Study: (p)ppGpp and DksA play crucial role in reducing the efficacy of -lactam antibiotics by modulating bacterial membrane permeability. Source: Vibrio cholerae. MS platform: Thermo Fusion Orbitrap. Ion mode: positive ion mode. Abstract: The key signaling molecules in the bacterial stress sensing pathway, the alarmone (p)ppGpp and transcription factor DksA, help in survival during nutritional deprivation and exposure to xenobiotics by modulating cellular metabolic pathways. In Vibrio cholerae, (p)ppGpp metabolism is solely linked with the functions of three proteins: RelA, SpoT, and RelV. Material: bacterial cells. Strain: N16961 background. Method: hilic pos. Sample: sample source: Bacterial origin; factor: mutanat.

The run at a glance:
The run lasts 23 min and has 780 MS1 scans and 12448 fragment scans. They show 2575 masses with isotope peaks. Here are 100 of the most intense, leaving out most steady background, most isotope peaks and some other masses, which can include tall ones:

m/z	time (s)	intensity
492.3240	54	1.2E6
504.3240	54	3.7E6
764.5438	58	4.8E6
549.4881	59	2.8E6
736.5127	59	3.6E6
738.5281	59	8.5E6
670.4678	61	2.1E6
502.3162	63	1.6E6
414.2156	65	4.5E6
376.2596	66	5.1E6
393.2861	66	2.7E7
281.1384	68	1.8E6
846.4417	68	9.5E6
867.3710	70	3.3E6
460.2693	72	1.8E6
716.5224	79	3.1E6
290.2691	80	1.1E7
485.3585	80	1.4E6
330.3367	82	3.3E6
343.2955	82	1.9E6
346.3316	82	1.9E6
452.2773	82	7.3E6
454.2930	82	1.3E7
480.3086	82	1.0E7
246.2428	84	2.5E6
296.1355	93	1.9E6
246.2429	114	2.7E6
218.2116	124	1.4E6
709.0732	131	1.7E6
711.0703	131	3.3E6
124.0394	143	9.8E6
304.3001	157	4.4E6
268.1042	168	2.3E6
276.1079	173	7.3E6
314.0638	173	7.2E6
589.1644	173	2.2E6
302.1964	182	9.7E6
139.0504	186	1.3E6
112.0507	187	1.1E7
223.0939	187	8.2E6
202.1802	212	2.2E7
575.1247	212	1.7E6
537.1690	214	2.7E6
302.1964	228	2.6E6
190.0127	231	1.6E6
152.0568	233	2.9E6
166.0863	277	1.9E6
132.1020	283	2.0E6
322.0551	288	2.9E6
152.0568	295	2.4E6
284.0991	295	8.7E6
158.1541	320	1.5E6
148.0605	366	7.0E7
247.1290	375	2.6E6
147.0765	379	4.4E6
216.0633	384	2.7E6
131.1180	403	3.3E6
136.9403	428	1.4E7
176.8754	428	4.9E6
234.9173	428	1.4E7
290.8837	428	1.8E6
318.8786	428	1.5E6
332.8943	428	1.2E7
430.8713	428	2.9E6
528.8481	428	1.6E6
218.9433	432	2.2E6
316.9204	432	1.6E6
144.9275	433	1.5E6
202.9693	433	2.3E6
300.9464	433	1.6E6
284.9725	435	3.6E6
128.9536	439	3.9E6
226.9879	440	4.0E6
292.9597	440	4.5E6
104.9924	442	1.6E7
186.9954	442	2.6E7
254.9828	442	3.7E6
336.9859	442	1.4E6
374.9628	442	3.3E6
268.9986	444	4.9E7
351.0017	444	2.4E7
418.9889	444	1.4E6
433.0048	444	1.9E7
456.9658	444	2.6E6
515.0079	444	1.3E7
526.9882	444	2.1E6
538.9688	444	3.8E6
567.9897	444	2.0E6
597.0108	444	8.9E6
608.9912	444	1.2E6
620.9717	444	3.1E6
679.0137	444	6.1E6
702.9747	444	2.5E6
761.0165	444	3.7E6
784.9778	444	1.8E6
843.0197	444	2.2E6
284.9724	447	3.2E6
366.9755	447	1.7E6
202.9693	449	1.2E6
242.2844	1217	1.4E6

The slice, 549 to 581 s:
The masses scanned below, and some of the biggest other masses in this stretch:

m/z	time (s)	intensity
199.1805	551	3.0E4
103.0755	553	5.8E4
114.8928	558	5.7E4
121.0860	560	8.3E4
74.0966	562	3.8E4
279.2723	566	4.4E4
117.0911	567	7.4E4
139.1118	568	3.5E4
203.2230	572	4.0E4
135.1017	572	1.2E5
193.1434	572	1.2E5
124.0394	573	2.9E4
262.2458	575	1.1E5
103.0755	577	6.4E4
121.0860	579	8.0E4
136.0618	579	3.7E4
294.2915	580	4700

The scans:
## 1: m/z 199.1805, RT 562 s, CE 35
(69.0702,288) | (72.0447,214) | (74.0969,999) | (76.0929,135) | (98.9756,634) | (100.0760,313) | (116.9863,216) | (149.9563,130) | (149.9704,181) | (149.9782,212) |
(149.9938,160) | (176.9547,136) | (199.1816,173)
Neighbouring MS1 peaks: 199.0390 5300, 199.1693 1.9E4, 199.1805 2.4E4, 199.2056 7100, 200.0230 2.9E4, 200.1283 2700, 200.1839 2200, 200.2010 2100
Tentative composition C11H23N2O+. This scan alone may not settle the call. The spectrum may be mixed.

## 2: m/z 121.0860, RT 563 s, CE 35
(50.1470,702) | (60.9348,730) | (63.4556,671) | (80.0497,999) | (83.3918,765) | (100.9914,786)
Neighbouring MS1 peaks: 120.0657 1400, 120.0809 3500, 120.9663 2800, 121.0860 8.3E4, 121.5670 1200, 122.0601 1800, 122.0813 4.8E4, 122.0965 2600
Tentative composition C5H13O3+. Some main peaks are unassigned, so the spectrum may be mixed.

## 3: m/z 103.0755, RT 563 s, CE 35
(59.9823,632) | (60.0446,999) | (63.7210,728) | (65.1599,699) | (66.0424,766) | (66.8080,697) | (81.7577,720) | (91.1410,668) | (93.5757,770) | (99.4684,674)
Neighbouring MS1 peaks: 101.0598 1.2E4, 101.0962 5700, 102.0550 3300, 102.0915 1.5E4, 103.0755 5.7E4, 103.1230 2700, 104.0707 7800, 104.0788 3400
Tentative composition C5H11O2+. Some main peaks are unassigned, so the spectrum may be mixed.

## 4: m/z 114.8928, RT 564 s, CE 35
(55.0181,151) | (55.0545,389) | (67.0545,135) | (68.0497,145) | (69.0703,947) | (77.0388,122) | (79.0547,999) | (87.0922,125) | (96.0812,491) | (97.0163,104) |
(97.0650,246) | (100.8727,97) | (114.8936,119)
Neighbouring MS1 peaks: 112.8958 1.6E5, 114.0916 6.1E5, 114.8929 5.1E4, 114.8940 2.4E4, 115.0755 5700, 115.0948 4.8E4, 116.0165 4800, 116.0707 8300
No confident match or formula. The spectrum may be mixed.

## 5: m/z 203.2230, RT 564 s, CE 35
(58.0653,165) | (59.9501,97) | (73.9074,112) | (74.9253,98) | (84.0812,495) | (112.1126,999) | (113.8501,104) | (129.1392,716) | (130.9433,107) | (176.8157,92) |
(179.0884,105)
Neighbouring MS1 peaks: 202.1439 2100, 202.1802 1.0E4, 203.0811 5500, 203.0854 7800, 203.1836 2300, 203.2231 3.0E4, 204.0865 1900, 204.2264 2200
Composition C10H27N4+; not identified further. This scan alone may not settle the call. Some main peaks are unassigned, so the spectrum may be mixed.

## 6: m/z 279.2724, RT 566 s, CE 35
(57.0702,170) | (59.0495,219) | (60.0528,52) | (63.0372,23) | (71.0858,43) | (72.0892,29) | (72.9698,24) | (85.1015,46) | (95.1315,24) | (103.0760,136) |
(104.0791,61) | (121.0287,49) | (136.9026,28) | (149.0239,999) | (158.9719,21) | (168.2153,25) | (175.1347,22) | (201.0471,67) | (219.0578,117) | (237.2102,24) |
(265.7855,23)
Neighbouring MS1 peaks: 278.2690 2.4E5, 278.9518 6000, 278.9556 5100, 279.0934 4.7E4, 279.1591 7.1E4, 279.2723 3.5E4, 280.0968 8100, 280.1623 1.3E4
Composition C15H36NO3+; not identified further. The selected precursor is its M+1 isotope peak. The spectrum may be mixed.

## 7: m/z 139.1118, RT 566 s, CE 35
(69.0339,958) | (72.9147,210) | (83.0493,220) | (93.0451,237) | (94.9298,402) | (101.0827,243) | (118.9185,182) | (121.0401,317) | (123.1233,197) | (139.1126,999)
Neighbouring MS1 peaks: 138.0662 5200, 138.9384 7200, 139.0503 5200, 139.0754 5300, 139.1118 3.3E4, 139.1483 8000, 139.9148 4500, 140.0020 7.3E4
Composition C9H15O+; not identified further. This scan alone may not settle the call.

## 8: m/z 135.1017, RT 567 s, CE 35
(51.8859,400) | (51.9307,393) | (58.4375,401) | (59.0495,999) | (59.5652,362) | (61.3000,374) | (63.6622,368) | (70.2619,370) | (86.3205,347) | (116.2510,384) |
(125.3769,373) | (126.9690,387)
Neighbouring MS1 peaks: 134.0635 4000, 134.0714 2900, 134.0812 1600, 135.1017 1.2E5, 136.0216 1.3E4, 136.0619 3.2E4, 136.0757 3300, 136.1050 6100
Likely formula C6H14O3 ([M+H]+, ion C6H15O3+). Some main peaks are unassigned, so the spectrum may be mixed.

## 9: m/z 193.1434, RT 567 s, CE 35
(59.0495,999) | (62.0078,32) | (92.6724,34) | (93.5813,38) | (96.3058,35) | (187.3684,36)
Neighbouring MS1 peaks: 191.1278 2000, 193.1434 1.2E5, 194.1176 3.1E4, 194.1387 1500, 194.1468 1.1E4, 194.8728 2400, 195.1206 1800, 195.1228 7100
Composition C9H21O4+; not identified further. This scan alone may not settle the call.

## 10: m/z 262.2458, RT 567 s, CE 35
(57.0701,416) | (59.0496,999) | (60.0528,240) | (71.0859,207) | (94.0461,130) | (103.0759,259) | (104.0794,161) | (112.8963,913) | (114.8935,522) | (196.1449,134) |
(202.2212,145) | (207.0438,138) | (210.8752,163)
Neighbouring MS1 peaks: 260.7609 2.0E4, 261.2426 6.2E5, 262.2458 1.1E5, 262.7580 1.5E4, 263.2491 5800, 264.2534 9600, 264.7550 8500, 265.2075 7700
Composition C15H33O3+; not identified further. The selected precursor is its M+1 isotope peak.

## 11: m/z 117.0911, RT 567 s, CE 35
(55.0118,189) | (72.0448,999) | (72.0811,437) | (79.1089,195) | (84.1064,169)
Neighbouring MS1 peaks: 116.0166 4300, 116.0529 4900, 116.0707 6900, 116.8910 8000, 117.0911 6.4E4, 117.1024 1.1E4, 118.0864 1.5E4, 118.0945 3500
Likely formula C6H12O2 ([M+H]+, ion C6H13O2+). Some main peaks are unassigned, so the spectrum may be mixed.

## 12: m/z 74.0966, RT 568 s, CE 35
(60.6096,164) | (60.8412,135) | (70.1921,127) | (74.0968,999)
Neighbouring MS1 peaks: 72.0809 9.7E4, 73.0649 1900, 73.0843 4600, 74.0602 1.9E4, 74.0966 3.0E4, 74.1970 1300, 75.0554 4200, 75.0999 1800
Composition C4H12N+; not identified further. This scan alone may not settle the call.

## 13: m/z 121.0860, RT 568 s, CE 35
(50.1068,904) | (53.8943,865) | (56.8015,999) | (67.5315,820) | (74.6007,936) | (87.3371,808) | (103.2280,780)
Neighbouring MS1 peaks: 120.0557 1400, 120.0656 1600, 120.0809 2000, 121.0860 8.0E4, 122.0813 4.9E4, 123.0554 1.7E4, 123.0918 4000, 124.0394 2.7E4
Tentative composition C5H13O3+. This scan alone may not settle the call. Some main peaks are unassigned, so the spectrum may be mixed.

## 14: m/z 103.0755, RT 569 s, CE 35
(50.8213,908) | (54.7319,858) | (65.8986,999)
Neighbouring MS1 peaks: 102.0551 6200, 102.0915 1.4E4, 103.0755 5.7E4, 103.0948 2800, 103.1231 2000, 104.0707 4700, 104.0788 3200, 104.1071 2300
Composition C5H11O2+; not identified further. This scan alone may not settle the call. Some main peaks are unassigned, so the spectrum may be mixed.

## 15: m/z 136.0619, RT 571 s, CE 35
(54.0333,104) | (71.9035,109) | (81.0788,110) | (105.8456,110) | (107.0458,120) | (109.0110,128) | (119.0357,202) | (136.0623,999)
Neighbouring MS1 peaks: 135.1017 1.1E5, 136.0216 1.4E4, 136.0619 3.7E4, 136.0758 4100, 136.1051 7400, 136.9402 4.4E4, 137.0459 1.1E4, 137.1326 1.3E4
Assigned product ions: 119.0357 C5H3N4+, 54.0333 C3H4N+. Composition C5H6N5+; not identified further.

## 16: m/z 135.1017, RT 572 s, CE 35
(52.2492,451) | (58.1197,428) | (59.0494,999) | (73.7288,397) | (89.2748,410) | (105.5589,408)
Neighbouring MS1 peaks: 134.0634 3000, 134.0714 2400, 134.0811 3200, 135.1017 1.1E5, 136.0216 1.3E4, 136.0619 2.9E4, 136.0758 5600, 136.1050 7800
Composition C6H15O3+; not identified further. This scan alone may not settle the call. Some main peaks are unassigned, so the spectrum may be mixed.

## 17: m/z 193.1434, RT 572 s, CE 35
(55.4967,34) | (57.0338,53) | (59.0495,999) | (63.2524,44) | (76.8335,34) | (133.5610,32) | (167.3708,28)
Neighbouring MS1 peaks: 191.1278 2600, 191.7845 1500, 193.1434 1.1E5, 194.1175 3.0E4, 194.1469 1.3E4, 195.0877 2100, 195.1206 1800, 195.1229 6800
Likely formula C9H20O4 ([M+H]+, ion C9H21O4+). Class: Organooxygen compounds.
Possible structures for C9H20O4 [M+H]+ (probability): 2-[2-(2-hydroxypropoxy)propoxy]propan-1-ol, CC(O)COC(C)COC(C)CO: 0.19; 1-[2-(2-hydroxypropoxy)propoxy]propan-2-ol, CC(O)COCC(C)OCC(C)O: 0.10; 3-[3-(3-hydroxypropoxy)propoxy]propan-1-ol, OCCCOCCCOCCCO: 0.07; not listed: 0.64

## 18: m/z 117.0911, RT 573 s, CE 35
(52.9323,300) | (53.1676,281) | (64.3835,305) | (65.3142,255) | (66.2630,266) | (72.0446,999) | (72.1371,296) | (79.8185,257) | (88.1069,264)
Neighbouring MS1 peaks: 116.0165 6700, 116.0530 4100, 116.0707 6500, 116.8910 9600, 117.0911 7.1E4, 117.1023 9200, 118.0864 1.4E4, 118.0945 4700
Likely formula C6H12O2 ([M+H]+, ion C6H13O2+). Some main peaks are unassigned, so the spectrum may be mixed.

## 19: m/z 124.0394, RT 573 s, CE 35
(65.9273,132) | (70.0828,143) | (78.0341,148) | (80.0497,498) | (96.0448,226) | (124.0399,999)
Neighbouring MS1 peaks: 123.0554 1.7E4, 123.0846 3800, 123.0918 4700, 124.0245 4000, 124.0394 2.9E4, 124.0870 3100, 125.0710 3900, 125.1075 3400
Fragments: 96.0448 C5H6NO+, 80.0497 C5H6N+, 78.0341 C5H4N+. Tentatively nicotinic acid, O=C(O)c1cccnc1 or a related isomer (C6H5NO2, [M+H]+).
Possible structures for C6H5NO2 [M+H]+ (probability): nicotinic acid, O=C(O)c1cccnc1: 0.48; Isonicotinic acid, O=C(O)c1ccncc1: 0.14; not listed: 0.38

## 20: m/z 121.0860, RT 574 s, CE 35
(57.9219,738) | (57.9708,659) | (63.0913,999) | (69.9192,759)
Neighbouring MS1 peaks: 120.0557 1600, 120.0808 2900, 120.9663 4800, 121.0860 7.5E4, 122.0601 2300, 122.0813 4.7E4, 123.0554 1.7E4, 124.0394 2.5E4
Likely formula C5H12O3 ([M+H]+, ion C5H13O3+). Some main peaks are unassigned, so the spectrum may be mixed.

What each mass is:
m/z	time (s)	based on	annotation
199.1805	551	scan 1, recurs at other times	tentatively C11H23N2O+ (the spectrum may be mixed) (perhaps background, or a peak's tail)
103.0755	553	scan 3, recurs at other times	tentatively C5H11O2+ (the spectrum may be mixed) (perhaps background, or a peak's tail)
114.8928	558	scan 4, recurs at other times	unlabelled (perhaps background, or a peak's tail)
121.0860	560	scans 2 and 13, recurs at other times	tentatively C5H13O3+ (the spectrum may be mixed) (perhaps background, or a peak's tail)
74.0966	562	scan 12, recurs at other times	probably C4H12N+ (perhaps background, or a peak's tail)
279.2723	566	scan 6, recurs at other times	perhaps an isotope peak of C15H36NO3+ (perhaps background, or a peak's tail)
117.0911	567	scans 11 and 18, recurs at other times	probably C6H12O2 [M+H]+ (the spectrum may be mixed) (perhaps background, or a peak's tail)
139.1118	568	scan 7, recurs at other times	probably C9H15O+ (perhaps background, or a peak's tail)
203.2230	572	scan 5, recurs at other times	probably C10H27N4+ (the spectrum may be mixed) (perhaps background, or a peak's tail)
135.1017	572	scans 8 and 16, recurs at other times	probably C6H14O3 [M+H]+ (the spectrum may be mixed) (perhaps background, or a peak's tail)
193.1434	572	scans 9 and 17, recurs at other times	probably C9H20O4 [M+H]+ (perhaps background, or a peak's tail)
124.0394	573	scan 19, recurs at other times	tentatively nicotinic acid or an isomer, C6H5NO2 [M+H]+ (perhaps background, or a peak's tail)
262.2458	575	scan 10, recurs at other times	perhaps an isotope peak of C15H33O3+ (perhaps background, or a peak's tail)
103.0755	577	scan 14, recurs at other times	probably C5H11O2+ (the spectrum may be mixed) (perhaps background, or a peak's tail)
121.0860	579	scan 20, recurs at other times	probably C5H12O3 [M+H]+ (the spectrum may be mixed) (perhaps background, or a peak's tail)
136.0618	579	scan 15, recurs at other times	probably C5H6N5+ (perhaps background, or a peak's tail)
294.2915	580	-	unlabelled